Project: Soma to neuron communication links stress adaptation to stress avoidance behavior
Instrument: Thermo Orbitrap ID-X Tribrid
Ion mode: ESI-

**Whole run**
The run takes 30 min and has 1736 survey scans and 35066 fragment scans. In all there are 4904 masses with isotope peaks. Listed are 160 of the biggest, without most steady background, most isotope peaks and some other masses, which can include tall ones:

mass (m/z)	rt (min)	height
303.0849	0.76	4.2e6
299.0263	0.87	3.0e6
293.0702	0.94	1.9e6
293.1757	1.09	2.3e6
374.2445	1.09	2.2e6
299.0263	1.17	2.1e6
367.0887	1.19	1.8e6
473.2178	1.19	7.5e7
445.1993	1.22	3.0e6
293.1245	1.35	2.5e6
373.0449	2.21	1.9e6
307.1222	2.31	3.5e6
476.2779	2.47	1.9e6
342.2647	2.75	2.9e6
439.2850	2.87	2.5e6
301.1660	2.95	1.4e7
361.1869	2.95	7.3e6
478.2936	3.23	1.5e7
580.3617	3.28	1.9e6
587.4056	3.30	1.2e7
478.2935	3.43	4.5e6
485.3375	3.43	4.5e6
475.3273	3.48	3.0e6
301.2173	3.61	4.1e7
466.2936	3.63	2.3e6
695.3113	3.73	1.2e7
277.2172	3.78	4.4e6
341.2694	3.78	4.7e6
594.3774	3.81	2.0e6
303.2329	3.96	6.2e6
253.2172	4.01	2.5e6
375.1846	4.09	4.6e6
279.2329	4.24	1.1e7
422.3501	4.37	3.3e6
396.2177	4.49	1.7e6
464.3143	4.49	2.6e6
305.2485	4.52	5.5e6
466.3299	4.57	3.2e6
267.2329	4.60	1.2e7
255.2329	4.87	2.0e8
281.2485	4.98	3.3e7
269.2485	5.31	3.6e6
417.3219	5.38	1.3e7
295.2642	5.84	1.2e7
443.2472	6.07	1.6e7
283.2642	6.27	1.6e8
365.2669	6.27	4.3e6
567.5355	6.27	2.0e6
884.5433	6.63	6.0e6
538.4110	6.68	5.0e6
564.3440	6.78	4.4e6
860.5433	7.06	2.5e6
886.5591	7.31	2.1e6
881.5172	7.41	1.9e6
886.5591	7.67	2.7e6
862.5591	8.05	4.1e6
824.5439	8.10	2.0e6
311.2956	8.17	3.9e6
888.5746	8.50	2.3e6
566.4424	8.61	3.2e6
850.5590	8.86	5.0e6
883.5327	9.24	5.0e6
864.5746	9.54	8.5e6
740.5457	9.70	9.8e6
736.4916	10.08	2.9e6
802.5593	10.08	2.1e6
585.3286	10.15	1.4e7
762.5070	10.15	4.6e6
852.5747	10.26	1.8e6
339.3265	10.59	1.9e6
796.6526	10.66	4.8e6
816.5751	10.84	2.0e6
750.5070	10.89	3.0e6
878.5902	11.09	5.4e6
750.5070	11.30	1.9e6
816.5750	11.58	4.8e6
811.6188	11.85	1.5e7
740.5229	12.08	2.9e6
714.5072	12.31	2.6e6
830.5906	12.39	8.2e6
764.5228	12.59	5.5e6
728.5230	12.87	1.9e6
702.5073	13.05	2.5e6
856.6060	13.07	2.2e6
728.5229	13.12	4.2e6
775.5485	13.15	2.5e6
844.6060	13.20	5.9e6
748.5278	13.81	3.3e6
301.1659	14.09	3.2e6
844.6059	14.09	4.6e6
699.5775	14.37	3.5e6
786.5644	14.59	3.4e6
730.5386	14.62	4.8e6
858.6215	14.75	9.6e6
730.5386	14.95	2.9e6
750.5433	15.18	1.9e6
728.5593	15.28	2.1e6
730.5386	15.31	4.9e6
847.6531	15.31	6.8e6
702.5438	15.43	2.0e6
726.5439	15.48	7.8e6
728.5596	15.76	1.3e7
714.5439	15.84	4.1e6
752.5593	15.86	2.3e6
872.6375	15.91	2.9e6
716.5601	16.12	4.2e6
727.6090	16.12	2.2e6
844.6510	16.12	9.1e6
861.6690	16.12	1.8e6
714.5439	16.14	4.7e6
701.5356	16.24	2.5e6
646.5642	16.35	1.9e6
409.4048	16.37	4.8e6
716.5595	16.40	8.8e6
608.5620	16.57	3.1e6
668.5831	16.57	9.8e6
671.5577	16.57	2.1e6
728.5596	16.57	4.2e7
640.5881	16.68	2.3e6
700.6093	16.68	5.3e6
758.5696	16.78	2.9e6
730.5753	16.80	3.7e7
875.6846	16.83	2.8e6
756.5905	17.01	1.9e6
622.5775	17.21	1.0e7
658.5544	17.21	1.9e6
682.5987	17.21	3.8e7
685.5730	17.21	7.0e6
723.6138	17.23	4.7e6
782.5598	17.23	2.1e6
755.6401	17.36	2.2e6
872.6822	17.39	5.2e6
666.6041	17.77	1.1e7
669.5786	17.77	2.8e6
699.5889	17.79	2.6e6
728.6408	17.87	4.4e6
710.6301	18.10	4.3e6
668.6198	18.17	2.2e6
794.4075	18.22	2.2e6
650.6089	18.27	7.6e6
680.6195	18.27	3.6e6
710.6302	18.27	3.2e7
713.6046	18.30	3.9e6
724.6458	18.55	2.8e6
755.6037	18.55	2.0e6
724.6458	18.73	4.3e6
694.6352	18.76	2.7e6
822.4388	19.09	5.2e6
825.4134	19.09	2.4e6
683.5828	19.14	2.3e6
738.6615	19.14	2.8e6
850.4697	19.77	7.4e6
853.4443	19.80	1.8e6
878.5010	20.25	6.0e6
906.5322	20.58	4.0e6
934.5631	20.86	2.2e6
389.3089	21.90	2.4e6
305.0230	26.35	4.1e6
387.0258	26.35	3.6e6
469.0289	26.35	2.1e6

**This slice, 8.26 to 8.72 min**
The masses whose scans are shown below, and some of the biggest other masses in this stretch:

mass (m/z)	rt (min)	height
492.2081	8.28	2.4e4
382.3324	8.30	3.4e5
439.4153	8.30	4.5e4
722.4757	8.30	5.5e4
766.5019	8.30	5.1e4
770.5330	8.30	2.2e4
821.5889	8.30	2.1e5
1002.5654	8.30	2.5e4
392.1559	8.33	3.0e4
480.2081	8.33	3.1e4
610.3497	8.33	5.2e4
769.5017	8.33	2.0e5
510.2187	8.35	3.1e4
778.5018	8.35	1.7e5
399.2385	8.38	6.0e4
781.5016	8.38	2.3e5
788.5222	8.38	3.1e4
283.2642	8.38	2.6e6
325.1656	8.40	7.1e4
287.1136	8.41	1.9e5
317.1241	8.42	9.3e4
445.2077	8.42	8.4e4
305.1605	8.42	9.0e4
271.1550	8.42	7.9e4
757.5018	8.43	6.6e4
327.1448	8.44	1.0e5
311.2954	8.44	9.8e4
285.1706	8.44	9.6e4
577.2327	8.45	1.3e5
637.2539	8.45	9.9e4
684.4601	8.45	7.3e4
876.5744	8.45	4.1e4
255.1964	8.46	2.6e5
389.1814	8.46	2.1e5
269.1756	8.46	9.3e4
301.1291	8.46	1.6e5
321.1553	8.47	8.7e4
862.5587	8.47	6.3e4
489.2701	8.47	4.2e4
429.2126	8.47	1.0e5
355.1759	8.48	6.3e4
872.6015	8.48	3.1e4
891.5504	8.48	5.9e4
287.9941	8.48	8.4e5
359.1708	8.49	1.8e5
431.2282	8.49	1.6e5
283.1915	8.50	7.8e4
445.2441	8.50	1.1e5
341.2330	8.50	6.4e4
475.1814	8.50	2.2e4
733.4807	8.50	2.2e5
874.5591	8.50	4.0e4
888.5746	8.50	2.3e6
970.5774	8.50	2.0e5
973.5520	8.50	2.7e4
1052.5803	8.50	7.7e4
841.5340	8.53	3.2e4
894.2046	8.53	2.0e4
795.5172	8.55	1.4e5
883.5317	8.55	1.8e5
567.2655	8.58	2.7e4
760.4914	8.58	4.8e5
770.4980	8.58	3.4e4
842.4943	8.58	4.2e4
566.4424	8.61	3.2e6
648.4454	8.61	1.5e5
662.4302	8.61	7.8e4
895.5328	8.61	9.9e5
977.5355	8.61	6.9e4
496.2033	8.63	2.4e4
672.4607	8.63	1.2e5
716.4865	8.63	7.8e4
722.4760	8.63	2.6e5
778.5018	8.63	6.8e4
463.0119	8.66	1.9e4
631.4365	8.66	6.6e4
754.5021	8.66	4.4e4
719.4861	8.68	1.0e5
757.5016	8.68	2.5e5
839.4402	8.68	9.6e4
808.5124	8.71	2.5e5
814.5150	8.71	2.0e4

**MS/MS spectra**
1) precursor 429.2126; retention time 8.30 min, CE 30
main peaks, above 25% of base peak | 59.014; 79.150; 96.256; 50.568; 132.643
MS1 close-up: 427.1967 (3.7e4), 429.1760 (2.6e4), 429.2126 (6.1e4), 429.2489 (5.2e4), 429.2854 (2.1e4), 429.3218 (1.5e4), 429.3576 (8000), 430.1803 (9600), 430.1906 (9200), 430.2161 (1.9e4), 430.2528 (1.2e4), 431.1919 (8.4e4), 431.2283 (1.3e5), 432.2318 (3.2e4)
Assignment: Ion formula C21H33O9-; adduct and structure open. A better scan would help confirm this. Much of the strong signal is not assigned to this ion. The spectrum may be mixed.

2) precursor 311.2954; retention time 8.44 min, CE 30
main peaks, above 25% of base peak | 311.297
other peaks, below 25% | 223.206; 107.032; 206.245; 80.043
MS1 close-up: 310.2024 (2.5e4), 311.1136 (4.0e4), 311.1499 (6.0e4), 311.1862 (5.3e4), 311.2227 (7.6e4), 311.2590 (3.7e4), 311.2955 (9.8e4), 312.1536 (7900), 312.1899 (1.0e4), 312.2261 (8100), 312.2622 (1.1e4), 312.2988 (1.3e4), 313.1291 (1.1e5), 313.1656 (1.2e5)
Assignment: Ion formula probably C20H39O2-. The spectrum may be mixed.

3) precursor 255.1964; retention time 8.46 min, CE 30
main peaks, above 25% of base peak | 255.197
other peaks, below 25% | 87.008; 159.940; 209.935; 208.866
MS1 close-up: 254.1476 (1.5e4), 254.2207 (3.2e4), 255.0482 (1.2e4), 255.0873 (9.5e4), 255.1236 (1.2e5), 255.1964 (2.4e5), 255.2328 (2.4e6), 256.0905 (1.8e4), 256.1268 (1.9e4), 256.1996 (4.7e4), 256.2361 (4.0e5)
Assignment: Ion formula C15H27O3-; adduct and structure open. The spectrum may be mixed.

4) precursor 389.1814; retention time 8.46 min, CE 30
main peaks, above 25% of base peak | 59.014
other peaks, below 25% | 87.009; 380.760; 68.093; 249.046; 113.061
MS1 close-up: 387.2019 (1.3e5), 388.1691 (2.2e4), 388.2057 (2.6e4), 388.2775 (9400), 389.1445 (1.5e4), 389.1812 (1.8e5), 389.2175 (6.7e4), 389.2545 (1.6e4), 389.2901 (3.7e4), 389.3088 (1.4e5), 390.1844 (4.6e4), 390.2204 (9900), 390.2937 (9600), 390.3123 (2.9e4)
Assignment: Ion formula probably C18H29O9-. Confidence 0.86. The spectrum may be mixed.
Annotated peaks:
  113.061 = C6H9O2-
  87.009 = C3H3O3-
  59.014 = C2H3O2-

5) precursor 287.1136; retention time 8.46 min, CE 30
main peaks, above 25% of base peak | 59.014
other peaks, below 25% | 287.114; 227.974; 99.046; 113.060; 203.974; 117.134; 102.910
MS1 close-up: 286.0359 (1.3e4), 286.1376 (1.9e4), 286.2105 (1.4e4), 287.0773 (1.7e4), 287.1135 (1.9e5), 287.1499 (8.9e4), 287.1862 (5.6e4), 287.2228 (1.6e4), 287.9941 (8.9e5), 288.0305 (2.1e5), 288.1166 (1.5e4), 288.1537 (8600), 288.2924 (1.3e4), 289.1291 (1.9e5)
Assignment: Ion formula probably C13H19O7-. Confidence 0.56.
Annotated peaks:
  287.114 = precursor
  113.060 = C6H9O2-
  99.046 = C5H7O2-
  59.014 = C2H3O2-

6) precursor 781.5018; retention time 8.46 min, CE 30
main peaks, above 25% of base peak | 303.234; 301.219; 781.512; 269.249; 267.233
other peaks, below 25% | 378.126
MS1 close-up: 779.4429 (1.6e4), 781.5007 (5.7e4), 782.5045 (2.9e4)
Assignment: C43H74O10P-; most likely C43H75O10P as [M-H]-. No structure assigned. Confidence 0.96.
Annotated peaks:
  303.234 = C20H31O2-
  269.249 = C17H33O2-
  267.233 = C17H31O2-

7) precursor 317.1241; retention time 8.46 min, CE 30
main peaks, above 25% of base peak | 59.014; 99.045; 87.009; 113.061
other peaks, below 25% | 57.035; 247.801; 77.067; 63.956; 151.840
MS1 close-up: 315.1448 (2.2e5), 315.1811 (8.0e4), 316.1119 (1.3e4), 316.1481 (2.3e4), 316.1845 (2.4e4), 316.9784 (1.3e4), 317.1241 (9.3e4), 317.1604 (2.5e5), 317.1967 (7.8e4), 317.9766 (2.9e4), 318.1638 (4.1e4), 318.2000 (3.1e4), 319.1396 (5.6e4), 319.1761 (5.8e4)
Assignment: Ion formula probably C14H21O8-. Confidence 0.57. The spectrum may be mixed.
Annotated peaks:
  113.061 = C6H9O2-
  99.045 = C5H7O2-
  87.009 = C3H3O3-
  59.014 = C2H3O2-
  57.035 = C3H5O-

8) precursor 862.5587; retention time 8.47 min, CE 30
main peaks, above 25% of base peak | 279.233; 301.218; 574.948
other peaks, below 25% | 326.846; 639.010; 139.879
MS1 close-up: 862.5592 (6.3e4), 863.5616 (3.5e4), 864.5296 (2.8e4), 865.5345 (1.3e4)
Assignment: A weak lead: PE 42:7, C47H80NO8P, [M+HCOO]-. Confidence 0.69.
Annotated peaks:
  279.233 = C18H31O2-

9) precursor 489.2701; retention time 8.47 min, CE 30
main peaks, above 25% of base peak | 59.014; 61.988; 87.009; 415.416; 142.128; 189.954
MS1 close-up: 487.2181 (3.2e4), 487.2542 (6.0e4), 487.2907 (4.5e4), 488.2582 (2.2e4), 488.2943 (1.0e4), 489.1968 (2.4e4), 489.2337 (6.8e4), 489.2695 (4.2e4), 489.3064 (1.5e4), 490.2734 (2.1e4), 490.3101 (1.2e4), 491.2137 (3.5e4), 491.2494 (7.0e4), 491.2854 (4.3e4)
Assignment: Ion formula probably C24H41O10-. A better scan would help confirm this. The spectrum may be mixed.

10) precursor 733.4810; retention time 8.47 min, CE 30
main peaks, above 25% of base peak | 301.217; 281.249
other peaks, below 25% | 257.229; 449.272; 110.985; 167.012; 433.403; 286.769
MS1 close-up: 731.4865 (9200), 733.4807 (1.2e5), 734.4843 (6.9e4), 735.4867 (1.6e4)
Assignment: C42H70O8P-; most likely C42H71O8P as [M-H]-. No structure assigned. Confidence 0.99.
Annotated peaks:
  301.217 = C20H29O2-
  281.249 = C18H33O2-
  167.012 = C4H8O5P-
  110.985 = CH4O4P-
Ranked candidates for C42H71O8P [M-H]-:
  47% CCC=CCC=CCC=CCC=CCC=CCCCC(=O)OC(COC(=O)CCCCCCCC=CCCCCCCCC)COP(=O)(O)OC
  4% CCC=CCC=CCC=CCC=CCC=CCCCC(=O)OCC(COP(=O)(O)OC)OC(=O)CCCCCCCC=CCCCCCCCC (in silico)
  49% not listed

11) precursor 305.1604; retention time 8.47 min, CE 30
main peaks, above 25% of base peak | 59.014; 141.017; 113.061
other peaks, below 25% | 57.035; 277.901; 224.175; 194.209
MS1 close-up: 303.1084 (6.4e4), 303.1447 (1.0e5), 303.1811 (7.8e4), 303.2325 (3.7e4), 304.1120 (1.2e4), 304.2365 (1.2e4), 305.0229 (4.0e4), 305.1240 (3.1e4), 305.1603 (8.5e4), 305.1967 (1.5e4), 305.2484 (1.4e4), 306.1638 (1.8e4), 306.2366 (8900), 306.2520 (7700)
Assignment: Ion formula probably C14H25O7-. A better scan would help confirm this. Confidence 0.88. The spectrum may be mixed.
Annotated peaks:
  113.061 = C6H9O2-
  59.014 = C2H3O2-
  57.035 = C3H5O-

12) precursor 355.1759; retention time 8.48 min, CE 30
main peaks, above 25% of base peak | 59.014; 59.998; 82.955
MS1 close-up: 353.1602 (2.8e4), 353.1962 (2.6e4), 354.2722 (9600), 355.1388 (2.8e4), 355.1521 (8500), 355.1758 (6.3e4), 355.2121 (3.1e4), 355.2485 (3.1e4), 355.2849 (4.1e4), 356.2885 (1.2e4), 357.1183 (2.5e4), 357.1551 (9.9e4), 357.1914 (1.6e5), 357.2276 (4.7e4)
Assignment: Ion formula probably C18H27O7-. Confidence 0.82. The spectrum may be mixed.
Annotated peaks:
  59.014 = C2H3O2-

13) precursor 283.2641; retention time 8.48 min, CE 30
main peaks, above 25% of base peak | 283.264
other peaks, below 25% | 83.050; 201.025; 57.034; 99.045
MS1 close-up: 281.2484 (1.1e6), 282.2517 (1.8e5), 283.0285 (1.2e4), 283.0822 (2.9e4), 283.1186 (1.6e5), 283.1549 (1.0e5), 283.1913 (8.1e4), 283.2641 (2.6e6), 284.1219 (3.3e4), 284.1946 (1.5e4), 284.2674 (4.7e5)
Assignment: Ion formula probably C18H35O2-. Confidence 0.90.
Annotated peaks:
  283.264 = precursor
  99.045 = C5H7O2-
  83.050 = C5H7O-
  57.034 = C3H5O-

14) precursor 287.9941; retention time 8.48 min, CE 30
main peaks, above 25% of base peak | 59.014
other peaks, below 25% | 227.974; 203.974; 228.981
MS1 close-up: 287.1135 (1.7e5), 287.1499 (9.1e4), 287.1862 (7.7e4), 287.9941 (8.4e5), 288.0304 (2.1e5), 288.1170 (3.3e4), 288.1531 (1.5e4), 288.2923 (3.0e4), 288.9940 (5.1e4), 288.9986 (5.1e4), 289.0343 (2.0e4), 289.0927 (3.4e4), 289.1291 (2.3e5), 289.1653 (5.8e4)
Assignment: Neutral losses: C2H4O2 to 227.974. Candidate ion formulas, none certain: C8H8N3O5P2- 0.64; C6H11NO8PS- 0.30. The first would be C8H9N3O5P2 as [M-H]-. If C8H8N3O5P2-: fragment formulas: 227.974 C6H4N3O3P2-, 203.974 C4H4N3O3P2-, 59.014 C2H3O2-.

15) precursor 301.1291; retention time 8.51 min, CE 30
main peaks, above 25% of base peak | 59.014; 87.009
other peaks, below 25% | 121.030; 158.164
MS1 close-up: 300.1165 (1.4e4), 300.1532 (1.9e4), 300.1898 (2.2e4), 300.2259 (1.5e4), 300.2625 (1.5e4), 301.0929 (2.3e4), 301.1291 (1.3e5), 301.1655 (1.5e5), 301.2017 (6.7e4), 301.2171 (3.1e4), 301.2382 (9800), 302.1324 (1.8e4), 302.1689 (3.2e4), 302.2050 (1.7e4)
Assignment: Ion formula probably C14H21O7-. Confidence 0.68. The spectrum may be mixed.
Annotated peaks:
  121.030 = C7H5O2-
  87.009 = C3H3O3-
  59.014 = C2H3O2-

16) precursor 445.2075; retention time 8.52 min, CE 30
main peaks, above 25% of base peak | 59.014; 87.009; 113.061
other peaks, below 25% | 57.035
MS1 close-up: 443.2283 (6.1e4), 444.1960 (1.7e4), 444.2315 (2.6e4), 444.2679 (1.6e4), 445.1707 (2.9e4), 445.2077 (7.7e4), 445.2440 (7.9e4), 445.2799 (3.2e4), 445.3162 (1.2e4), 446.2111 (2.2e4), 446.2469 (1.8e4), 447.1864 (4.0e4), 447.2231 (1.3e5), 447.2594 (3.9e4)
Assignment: Ion formula probably C21H33O10-. Confidence 0.62. The spectrum may be mixed.
Annotated peaks:
  113.061 = C6H9O2-
  87.009 = C3H3O3-
  59.014 = C2H3O2-
  57.035 = C3H5O-

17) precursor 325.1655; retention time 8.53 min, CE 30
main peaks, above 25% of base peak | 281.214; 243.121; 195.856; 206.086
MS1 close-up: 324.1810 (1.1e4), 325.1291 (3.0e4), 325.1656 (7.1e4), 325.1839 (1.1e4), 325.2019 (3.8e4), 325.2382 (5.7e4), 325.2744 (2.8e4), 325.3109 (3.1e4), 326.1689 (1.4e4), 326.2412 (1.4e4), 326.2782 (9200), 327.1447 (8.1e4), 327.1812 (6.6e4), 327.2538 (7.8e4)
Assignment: Ion formula probably C17H25O6-. This ion alone may not settle the call. The spectrum may be mixed.

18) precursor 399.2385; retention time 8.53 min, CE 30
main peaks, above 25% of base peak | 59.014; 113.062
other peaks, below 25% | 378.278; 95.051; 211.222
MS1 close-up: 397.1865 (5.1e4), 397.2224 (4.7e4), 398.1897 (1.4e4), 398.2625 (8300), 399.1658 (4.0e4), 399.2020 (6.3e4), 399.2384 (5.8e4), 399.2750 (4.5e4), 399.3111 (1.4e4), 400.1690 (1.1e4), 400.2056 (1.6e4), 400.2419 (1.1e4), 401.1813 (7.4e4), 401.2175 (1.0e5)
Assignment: Ion formula C21H35O7-; adduct and structure open. Confidence 0.97.
Annotated peaks:
  95.051 = C6H7O-
  59.014 = C2H3O2-

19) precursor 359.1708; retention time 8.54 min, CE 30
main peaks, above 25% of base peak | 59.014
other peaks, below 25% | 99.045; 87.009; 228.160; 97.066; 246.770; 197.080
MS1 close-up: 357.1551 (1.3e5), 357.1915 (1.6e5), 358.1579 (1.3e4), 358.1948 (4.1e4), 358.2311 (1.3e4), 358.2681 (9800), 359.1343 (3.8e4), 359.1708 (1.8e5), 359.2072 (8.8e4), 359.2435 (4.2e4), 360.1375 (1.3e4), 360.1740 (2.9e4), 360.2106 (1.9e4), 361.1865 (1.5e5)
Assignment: Ion formula C17H27O8-; adduct and structure open. Confidence 0.97.
Annotated peaks:
  99.045 = C5H7O2-
  97.066 = C6H9O-
  87.009 = C3H3O3-
  59.014 = C2H3O2-

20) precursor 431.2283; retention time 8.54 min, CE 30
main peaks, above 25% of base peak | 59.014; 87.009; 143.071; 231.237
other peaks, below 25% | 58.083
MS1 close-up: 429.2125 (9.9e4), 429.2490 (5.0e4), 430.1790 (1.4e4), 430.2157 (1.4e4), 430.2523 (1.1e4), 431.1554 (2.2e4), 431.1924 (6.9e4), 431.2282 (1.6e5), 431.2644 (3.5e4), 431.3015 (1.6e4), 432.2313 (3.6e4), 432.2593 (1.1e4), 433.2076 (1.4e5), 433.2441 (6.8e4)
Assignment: Ion formula probably C21H35O9-. Confidence 0.64.
Annotated peaks:
  143.071 = C7H11O3-
  87.009 = C3H3O3-
  59.014 = C2H3O2-

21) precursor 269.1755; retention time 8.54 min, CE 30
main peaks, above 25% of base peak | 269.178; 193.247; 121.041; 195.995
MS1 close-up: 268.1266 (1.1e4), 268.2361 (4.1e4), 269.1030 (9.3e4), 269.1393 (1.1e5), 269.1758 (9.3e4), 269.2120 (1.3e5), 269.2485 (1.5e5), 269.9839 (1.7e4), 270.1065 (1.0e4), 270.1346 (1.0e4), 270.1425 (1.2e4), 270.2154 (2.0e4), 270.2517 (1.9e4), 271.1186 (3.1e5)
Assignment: Ion formula probably C15H25O4-. The spectrum may be mixed.

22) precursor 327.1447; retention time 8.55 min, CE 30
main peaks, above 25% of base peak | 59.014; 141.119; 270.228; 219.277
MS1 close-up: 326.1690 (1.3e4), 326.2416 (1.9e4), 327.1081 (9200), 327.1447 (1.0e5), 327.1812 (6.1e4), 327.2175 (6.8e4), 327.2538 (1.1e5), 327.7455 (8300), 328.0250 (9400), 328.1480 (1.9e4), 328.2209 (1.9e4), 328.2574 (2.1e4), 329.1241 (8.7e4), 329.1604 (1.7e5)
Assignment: Ion formula probably C16H23O7-. The spectrum may be mixed.

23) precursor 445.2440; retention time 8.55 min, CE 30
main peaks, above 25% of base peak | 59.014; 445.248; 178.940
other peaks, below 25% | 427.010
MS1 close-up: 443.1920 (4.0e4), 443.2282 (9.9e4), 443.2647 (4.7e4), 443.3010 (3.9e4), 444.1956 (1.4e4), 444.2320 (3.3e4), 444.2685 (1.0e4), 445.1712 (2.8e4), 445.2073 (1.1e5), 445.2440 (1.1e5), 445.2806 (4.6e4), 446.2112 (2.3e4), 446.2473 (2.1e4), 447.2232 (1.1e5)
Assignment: Ion formula probably C22H37O9-. A better scan would help confirm this. Confidence 0.83. The spectrum may be mixed.
Annotated peaks:
  445.248 = precursor
  59.014 = C2H3O2-

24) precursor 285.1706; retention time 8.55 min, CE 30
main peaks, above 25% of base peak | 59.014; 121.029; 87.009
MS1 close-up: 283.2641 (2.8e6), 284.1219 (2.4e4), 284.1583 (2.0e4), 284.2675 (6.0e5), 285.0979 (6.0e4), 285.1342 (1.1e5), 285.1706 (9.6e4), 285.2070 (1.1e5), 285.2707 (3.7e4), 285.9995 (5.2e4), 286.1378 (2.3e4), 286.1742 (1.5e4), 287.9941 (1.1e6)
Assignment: Ion formula probably C15H25O5-. Confidence 0.57. The spectrum may be mixed.
Annotated peaks:
  121.029 = C7H5O2-
  87.009 = C3H3O3-
  59.014 = C2H3O2-

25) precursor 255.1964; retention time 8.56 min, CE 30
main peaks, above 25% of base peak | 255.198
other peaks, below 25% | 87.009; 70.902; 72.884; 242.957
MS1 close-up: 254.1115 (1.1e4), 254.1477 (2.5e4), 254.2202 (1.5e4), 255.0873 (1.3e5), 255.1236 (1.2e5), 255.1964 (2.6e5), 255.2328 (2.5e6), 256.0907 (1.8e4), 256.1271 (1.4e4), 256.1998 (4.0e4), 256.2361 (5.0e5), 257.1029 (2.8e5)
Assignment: Ion formula C15H27O3-; adduct and structure open. The spectrum may be mixed.

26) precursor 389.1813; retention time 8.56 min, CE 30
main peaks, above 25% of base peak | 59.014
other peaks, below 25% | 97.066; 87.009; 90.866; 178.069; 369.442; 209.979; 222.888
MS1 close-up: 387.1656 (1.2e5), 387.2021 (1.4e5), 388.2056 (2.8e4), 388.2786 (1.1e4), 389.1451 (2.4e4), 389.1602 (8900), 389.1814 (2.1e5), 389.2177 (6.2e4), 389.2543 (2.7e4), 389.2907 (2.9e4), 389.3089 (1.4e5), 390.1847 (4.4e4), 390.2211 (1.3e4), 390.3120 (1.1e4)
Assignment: Ion formula C18H29O9-; adduct and structure open. Confidence 0.98.
Annotated peaks:
  97.066 = C6H9O-
  87.009 = C3H3O3-
  59.014 = C2H3O2-

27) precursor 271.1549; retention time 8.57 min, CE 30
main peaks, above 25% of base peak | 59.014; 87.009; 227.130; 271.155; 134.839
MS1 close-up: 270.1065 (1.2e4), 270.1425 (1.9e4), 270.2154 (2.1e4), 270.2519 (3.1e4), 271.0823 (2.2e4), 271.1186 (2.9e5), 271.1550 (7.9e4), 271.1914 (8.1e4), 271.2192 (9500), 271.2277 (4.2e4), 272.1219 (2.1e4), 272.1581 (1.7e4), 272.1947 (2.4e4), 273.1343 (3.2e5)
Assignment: Ion formula C14H23O5-; adduct and structure open. Confidence 0.93.
Annotated peaks:
  271.155 = precursor
  87.009 = C3H3O3-
  59.014 = C2H3O2-
Ranked candidates:
  9% dipentyl 2,3-dihydroxybutanedioate, CCCCCOC(=O)C(O)C(O)C(=O)OCCCCC as [M-H-H2O]-
  3% 2-(5-ethylnon-2-enoyloxy)-2-hydroxypropanoic acid, CCCCC(CC)CC=CC(=O)OC(C)(O)C(=O)O as [M-H]-
  88% not listed

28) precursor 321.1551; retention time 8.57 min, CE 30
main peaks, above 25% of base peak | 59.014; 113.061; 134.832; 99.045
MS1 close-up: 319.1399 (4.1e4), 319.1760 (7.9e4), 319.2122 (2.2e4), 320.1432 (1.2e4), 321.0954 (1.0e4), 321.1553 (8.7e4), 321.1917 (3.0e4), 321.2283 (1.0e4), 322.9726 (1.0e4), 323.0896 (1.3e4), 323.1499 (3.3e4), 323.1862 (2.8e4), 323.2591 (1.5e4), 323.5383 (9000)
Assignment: Ion formula probably C14H25O8-. Confidence 0.87.
Annotated peaks:
  113.061 = C6H9O2-
  99.045 = C5H7O2-
  59.014 = C2H3O2-

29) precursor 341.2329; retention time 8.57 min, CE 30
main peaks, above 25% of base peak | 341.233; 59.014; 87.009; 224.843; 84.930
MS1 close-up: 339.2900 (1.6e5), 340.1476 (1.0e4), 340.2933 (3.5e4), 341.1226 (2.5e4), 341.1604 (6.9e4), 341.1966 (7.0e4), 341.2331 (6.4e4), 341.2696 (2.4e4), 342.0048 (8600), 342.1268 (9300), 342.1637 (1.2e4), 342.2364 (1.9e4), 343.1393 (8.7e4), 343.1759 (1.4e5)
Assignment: Ion formula C19H33O5-; adduct and structure open. Confidence 0.98.
Annotated peaks:
  341.233 = precursor
  87.009 = C3H3O3-
  59.014 = C2H3O2-

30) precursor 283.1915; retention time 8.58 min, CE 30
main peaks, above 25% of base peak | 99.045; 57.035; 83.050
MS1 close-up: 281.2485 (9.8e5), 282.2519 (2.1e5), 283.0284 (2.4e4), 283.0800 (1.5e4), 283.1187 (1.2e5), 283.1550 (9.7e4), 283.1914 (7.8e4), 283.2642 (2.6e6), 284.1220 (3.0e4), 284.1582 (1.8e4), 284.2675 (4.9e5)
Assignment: Ion formula C16H27O4-; adduct and structure open. Confidence 0.99.
Annotated peaks:
  99.045 = C5H7O2-
  83.050 = C5H7O-
  57.035 = C3H5O-

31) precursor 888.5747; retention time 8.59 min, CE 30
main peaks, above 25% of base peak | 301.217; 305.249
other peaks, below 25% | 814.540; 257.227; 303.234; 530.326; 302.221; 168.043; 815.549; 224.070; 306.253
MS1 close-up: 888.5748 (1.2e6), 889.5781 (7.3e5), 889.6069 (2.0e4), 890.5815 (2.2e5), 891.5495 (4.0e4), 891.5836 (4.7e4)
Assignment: Level 3: PC 20:3_20:5 | C48H80NO8P | [M+CH3COO]-.
Annotated peaks:
  814.540 = C47H77NO8P- (C3H6O2 lost)
  530.326 = C27H49NO7P-
  305.249 = C20H33O2-
  303.234 = C20H31O2-
  301.217 = C20H29O2-
  257.227 = C19H29-
  224.070 = C7H15NO5P-
  168.043 = C4H11NO4P-

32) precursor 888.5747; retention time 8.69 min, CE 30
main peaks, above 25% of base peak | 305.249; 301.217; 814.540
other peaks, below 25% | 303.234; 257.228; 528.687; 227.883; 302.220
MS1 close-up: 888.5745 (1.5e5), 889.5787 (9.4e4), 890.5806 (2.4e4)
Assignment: Level 3: PC 20:3_20:5 | C48H80NO8P | [M+CH3COO]-. Chain lengths come from the fragments; sn-positions and double-bond positions are open.
Annotated peaks:
  814.540 = C47H77NO8P- (C3H6O2 lost)
  305.249 = C20H33O2-
  301.217 = C20H29O2-
  257.228 = C19H29-

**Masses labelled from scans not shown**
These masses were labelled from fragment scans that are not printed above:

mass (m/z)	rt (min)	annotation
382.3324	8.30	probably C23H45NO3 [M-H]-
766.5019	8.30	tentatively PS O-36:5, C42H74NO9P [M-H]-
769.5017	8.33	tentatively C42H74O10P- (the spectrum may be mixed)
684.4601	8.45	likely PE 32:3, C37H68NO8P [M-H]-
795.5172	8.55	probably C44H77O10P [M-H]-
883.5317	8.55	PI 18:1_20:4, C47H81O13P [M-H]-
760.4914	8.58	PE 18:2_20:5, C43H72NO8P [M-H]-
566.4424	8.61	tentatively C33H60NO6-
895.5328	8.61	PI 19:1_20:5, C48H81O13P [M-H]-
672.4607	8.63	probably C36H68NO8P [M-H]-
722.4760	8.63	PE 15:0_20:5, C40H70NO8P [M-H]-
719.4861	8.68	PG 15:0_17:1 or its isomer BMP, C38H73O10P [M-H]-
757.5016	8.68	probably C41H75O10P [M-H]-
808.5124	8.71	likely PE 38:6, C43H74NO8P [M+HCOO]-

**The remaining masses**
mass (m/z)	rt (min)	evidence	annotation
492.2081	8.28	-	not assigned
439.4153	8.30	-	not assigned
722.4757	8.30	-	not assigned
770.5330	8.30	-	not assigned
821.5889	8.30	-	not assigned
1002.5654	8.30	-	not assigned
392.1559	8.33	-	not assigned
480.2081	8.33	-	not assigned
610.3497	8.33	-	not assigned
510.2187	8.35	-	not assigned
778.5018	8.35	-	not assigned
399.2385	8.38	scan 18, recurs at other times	C21H35O7- (perhaps background, or a peak's tail)
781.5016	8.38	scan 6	probably C43H75O10P [M-H]-
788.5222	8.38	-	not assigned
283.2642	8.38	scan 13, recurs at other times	tentatively C18H35O2- (perhaps background, or a peak's tail)
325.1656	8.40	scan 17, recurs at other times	tentatively C17H25O6- (the spectrum may be mixed) (perhaps background, or a peak's tail)
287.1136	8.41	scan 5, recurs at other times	tentatively C13H19O7- (perhaps background, or a peak's tail)
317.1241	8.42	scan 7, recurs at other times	tentatively C14H21O8- (the spectrum may be mixed) (perhaps background, or a peak's tail)
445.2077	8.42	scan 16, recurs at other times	tentatively C21H33O10- (the spectrum may be mixed) (perhaps background, or a peak's tail)
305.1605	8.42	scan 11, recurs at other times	tentatively C14H25O7- (the spectrum may be mixed) (perhaps background, or a peak's tail)
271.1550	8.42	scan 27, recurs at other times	C14H23O5- (perhaps background, or a peak's tail)
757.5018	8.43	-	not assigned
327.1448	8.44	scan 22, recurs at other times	tentatively C16H23O7- (the spectrum may be mixed) (perhaps background, or a peak's tail)
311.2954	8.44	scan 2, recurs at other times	tentatively C20H39O2- (the spectrum may be mixed) (perhaps background, or a peak's tail)
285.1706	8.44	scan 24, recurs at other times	tentatively C15H25O5- (the spectrum may be mixed) (perhaps background, or a peak's tail)
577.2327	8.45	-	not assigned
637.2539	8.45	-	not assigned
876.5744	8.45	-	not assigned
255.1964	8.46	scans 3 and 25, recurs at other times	probably C15H27O3- (the spectrum may be mixed) (perhaps background, or a peak's tail)
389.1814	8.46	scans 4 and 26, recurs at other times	tentatively C18H29O9- (the spectrum may be mixed) (perhaps background, or a peak's tail)
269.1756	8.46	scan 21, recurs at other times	tentatively C15H25O4- (the spectrum may be mixed) (perhaps background, or a peak's tail)
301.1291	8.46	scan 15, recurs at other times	tentatively C14H21O7- (the spectrum may be mixed) (perhaps background, or a peak's tail)
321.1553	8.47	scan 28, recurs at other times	tentatively C14H25O8- (perhaps background, or a peak's tail)
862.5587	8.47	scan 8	tentatively PE 42:7, C47H80NO8P [M+HCOO]-
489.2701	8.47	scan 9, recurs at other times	tentatively C24H41O10- (the spectrum may be mixed) (perhaps background, or a peak's tail)
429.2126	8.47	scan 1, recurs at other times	probably C21H33O9- (the spectrum may be mixed) (perhaps background, or a peak's tail)
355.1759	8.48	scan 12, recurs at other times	tentatively C18H27O7- (the spectrum may be mixed) (perhaps background, or a peak's tail)
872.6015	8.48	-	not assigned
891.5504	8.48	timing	probably [M+NO3]- of the molecule that gives 888.5746 (PC 20:3_20:5)
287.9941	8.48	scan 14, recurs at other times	not assigned (perhaps background, or a peak's tail)
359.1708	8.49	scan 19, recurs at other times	C17H27O8- (perhaps background, or a peak's tail)
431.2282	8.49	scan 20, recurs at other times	tentatively C21H35O9- (perhaps background, or a peak's tail)
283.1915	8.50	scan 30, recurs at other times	C16H27O4- (perhaps background, or a peak's tail)
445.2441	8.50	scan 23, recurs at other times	tentatively C22H37O9- (the spectrum may be mixed) (perhaps background, or a peak's tail)
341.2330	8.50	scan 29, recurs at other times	C19H33O5- (perhaps background, or a peak's tail)
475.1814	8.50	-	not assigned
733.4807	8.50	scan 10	probably C42H71O8P [M-H]-
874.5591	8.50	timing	probably [M+HCOO]- of the molecule that gives 888.5746 (PC 20:3_20:5)
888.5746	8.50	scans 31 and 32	PC 20:3_20:5, C48H80NO8P [M+CH3COO]-
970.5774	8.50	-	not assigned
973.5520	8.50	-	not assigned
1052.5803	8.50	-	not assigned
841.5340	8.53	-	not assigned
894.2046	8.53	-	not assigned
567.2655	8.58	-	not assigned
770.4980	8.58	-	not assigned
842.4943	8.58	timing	probably [M-H+CH3COONa]- of the molecule that gives 760.4914 (PE 18:2_20:5)
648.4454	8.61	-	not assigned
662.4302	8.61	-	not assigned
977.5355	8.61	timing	probably [M-H+CH3COONa]- of the molecule that gives 895.5328 (PI 19:1_20:5)
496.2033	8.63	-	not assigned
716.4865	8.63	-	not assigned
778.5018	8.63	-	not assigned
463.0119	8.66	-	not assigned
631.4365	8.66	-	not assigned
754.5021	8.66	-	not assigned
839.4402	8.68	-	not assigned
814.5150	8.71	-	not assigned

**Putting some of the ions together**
- At 8.50 min, 3 masses probably come from one molecule, PC 20:3_20:5 (C48H80NO8P): 888.5746 [M+CH3COO]-, 874.5591 [M+HCOO]- and 891.5504 [M+NO3]-.
- At 8.58 min, 2 masses probably come from one molecule, PE 18:2_20:5 (C43H72NO8P): 760.4914 [M-H]- and 842.4943 [M-H+CH3COONa]-.
- At 8.61 min, 2 masses probably come from one molecule, PI 19:1_20:5 (C48H81O13P): 895.5328 [M-H]- and 977.5355 [M-H+CH3COONa]-.